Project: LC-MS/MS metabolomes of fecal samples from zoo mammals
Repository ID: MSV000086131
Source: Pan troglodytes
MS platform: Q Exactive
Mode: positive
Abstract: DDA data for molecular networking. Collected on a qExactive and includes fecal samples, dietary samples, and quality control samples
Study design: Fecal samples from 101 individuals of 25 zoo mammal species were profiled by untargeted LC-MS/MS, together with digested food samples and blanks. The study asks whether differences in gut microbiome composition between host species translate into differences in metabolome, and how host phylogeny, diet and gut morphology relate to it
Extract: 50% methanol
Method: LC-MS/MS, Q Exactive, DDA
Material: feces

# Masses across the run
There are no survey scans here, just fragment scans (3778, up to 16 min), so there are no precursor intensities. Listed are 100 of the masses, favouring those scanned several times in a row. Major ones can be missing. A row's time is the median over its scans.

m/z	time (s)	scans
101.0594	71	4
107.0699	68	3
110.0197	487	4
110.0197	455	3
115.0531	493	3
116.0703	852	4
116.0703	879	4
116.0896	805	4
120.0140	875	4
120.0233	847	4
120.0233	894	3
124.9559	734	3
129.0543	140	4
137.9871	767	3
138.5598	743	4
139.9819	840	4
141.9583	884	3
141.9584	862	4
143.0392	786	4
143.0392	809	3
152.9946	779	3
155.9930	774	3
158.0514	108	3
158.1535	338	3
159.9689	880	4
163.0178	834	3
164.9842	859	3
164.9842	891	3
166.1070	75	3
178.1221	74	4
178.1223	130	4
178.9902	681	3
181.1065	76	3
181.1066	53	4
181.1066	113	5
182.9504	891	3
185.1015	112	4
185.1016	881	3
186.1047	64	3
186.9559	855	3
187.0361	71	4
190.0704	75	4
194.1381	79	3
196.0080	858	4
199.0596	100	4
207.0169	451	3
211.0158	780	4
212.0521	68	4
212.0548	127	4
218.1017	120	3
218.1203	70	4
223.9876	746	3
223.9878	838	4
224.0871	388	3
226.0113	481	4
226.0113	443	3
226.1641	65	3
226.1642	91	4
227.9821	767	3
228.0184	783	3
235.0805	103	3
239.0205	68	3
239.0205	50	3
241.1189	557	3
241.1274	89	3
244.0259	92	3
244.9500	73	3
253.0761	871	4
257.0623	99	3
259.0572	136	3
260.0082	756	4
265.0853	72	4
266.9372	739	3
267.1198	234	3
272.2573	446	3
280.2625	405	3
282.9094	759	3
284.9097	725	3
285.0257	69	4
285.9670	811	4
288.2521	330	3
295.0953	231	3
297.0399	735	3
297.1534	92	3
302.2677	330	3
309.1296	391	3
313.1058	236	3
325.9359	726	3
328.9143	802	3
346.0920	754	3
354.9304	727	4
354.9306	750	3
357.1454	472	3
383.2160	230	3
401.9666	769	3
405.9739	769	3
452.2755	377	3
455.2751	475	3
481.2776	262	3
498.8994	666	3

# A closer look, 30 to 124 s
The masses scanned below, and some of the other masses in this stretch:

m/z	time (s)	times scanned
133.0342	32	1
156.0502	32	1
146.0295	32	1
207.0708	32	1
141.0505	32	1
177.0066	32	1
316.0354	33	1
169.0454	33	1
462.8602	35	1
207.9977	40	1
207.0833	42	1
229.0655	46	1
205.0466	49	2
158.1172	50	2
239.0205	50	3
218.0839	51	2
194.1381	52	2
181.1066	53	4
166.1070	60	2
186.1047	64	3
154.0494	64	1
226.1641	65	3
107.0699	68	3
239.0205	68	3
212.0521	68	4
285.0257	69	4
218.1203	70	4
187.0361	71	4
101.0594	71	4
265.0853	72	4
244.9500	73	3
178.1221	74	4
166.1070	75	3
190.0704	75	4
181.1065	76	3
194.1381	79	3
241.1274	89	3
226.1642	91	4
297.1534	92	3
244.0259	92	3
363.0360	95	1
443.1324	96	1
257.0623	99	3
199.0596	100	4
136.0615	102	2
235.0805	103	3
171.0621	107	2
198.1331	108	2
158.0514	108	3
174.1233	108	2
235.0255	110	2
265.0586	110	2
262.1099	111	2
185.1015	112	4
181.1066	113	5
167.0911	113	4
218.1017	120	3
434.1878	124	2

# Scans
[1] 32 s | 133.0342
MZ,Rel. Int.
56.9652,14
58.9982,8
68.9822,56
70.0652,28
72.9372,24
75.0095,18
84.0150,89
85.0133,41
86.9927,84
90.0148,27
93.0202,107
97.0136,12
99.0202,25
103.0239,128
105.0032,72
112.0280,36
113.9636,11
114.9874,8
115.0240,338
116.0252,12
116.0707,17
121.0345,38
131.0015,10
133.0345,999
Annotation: Probably not a sample metabolite as such: magnesium adduct ion, MgC3H9O4+. (p = 0.71)

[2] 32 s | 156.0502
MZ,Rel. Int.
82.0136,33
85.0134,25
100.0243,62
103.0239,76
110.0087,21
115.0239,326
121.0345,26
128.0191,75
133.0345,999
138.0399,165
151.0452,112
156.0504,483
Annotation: Probably not a sample metabolite as such: magnesium adduct ion, MgC5H10NO3+. (p = 0.73)

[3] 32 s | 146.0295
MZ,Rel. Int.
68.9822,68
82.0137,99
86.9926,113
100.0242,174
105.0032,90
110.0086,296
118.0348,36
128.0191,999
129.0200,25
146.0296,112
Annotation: Probably not a sample metabolite as such: magnesium adduct ion, MgC3H8NO4+. (p = 0.95)

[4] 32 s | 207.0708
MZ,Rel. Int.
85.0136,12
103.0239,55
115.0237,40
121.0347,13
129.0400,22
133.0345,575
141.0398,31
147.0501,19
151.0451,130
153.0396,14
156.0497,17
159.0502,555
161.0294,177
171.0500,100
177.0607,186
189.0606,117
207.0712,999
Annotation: Losses from the precursor: H2O to 189.0606, CH2O to 177.0607, 2 H2O to 171.0500, C2H6O to 161.0294.

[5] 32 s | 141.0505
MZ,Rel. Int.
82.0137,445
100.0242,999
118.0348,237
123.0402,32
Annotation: Probably not a sample metabolite as such: magnesium adduct ion, MgC4H9N2O2+. (p = 0.66)

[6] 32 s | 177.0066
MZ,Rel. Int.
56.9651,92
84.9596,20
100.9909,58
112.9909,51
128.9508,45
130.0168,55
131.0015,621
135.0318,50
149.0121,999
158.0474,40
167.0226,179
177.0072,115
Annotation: Probably not a sample metabolite as such: calcium adduct ion, CaC4H9O5+. (p = 0.97)

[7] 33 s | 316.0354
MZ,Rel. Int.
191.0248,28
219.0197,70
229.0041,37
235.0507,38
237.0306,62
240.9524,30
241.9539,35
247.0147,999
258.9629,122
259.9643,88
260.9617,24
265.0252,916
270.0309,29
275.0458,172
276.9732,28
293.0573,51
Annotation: Likely inorganic or metal-containing ion. A better scan would help confirm this. (p = 0.78)

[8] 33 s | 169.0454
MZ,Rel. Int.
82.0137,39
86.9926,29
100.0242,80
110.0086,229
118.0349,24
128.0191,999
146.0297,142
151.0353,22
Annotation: Probably not a sample metabolite as such: magnesium adduct ion, MgC5H9N2O3+. (p = 0.93)

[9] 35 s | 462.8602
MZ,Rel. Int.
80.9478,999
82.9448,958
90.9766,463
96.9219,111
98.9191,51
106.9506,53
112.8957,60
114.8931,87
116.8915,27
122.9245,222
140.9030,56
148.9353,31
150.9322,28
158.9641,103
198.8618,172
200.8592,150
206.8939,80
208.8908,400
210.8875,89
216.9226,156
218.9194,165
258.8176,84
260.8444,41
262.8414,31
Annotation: Likely inorganic or metal-containing ion. (p = 0.80)

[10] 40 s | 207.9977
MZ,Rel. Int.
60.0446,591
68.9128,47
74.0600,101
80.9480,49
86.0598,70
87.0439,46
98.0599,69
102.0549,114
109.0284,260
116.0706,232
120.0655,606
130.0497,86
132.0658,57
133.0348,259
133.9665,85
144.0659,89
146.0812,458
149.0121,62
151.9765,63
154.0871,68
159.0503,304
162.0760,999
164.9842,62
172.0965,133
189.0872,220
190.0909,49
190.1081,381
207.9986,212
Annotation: The ion is C5H8KNNaO4+. This ion alone may not settle the call. Some main peaks are unassigned, so the spectrum may be mixed.

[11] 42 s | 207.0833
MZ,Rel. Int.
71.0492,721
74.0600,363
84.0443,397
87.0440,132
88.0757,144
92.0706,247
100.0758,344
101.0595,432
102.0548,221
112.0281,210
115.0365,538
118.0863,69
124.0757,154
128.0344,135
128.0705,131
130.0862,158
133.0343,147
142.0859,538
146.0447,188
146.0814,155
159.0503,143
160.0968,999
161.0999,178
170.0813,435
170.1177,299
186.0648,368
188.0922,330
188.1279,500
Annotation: Best ion formula, uncertain: C6H16NaO6+. This spectrum alone may not be enough to confirm it.

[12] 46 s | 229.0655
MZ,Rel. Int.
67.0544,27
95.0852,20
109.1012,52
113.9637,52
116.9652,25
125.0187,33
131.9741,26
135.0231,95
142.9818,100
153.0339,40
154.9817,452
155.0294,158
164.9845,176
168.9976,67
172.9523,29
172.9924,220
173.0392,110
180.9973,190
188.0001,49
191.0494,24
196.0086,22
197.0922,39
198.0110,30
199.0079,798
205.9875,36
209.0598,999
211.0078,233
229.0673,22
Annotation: Losses from the precursor: HF to 209.0598. Fragments with one fitting formula: 109.1012 C8H13+.

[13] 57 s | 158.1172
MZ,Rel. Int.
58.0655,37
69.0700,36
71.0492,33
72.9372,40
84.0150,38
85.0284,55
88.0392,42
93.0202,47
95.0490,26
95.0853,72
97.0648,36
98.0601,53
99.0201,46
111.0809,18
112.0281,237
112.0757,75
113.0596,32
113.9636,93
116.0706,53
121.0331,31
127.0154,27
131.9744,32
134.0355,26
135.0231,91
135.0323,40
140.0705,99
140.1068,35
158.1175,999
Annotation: Best ion formula, uncertain: C8H16NO2+.

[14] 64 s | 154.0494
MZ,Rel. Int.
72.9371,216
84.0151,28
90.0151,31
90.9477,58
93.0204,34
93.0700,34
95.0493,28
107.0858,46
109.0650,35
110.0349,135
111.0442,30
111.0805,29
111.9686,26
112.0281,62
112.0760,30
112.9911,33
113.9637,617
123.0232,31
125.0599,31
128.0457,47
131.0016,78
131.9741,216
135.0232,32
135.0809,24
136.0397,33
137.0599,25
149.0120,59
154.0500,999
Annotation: Best ion formula, uncertain: C7H8NO3+. This spectrum alone may not be enough to confirm it.

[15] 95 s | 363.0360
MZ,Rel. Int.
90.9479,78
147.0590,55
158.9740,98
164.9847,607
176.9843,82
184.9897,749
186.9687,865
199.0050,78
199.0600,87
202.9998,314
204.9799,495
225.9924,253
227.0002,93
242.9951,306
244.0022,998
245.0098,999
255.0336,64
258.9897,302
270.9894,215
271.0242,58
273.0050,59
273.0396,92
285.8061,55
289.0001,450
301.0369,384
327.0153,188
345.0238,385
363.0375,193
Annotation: Probably not a sample metabolite as such: iron adduct ion, FeC12H19O9+. (p = 0.67)

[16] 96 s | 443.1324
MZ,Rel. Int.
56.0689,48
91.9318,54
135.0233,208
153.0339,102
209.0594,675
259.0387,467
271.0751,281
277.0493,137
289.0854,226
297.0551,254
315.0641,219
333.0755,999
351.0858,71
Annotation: Unassigned.

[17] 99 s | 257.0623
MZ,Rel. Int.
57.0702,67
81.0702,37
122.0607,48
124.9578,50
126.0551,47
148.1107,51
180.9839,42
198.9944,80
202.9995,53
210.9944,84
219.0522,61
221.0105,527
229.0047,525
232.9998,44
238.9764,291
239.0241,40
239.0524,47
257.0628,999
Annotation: Fragments with one fitting formula: 57.0702 C4H9+.

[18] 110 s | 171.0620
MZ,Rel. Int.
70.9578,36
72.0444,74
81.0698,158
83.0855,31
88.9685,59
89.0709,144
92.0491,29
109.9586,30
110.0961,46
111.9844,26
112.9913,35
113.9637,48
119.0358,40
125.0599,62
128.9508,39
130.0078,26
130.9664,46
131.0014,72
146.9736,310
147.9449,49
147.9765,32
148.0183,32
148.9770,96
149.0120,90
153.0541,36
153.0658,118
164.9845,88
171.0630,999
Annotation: Best ion formula, uncertain: C6H12NaO4+. This ion alone may not settle the call.

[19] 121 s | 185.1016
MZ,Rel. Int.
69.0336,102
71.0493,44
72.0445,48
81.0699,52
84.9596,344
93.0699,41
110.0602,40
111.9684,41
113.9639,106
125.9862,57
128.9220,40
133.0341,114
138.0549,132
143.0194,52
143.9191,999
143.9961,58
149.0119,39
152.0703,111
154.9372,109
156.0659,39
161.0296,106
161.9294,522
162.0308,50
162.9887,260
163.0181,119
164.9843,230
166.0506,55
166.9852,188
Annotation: Best ion formula, uncertain: C6H17O6+. This ion alone may not settle the call. Some main peaks are unassigned, so the spectrum may be mixed.

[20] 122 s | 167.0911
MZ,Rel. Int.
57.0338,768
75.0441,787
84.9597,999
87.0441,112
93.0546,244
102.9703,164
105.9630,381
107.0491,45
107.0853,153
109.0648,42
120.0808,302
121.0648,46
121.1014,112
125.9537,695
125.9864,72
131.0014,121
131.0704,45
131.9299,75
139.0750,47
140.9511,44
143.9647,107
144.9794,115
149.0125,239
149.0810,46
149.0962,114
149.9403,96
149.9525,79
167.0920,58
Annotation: Fragments with one fitting formula: 93.0546 C3H9O3+, 75.0441 C3H7O2+.

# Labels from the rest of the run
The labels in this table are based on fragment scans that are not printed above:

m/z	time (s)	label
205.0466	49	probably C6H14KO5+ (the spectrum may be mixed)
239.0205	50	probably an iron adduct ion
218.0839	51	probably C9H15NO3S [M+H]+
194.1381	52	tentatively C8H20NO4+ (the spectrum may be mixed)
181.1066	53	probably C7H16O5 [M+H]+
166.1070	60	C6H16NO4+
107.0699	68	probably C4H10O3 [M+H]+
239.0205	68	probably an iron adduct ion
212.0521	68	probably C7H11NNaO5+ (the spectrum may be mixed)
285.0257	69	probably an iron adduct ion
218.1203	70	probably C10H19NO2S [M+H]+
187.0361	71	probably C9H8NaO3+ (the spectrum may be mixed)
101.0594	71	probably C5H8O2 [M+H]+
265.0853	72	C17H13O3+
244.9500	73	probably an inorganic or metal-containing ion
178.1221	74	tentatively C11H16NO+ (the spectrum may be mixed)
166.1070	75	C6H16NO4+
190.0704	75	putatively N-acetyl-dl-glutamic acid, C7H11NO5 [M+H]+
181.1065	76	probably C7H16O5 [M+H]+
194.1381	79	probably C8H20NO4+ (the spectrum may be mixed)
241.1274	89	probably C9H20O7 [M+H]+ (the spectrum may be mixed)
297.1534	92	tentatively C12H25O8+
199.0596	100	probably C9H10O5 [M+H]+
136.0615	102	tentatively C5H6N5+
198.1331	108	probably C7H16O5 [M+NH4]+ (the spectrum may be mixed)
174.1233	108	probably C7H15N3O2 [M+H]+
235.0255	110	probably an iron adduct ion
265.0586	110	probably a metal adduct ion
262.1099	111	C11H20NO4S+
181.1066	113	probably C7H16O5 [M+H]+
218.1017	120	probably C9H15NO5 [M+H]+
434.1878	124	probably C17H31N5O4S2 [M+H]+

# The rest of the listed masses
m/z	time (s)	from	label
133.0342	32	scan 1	probably a magnesium adduct ion
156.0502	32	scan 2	probably a magnesium adduct ion
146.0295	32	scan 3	probably a magnesium adduct ion
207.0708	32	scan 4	unknown
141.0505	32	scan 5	probably a magnesium adduct ion
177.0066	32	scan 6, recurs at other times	probably a calcium adduct ion (perhaps background, or a peak's tail)
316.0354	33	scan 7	probably an inorganic or metal-containing ion
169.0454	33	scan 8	probably a magnesium adduct ion
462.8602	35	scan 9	probably an inorganic or metal-containing ion
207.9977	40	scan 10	probably C5H8KNNaO4+ (the spectrum may be mixed)
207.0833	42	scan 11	tentatively C6H16NaO6+
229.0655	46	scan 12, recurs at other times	unknown (perhaps background, or a peak's tail)
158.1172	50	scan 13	tentatively C8H16NO2+
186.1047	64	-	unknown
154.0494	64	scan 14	tentatively C7H8NO3+
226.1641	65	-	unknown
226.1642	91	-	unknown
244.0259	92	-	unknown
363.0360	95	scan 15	probably an iron adduct ion
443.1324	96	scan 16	unknown
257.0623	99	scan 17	unknown
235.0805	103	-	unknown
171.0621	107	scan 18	tentatively C6H12NaO4+
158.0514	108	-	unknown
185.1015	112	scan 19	tentatively C6H17O6+ (the spectrum may be mixed)
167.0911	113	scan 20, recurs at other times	unknown (perhaps background, or a peak's tail)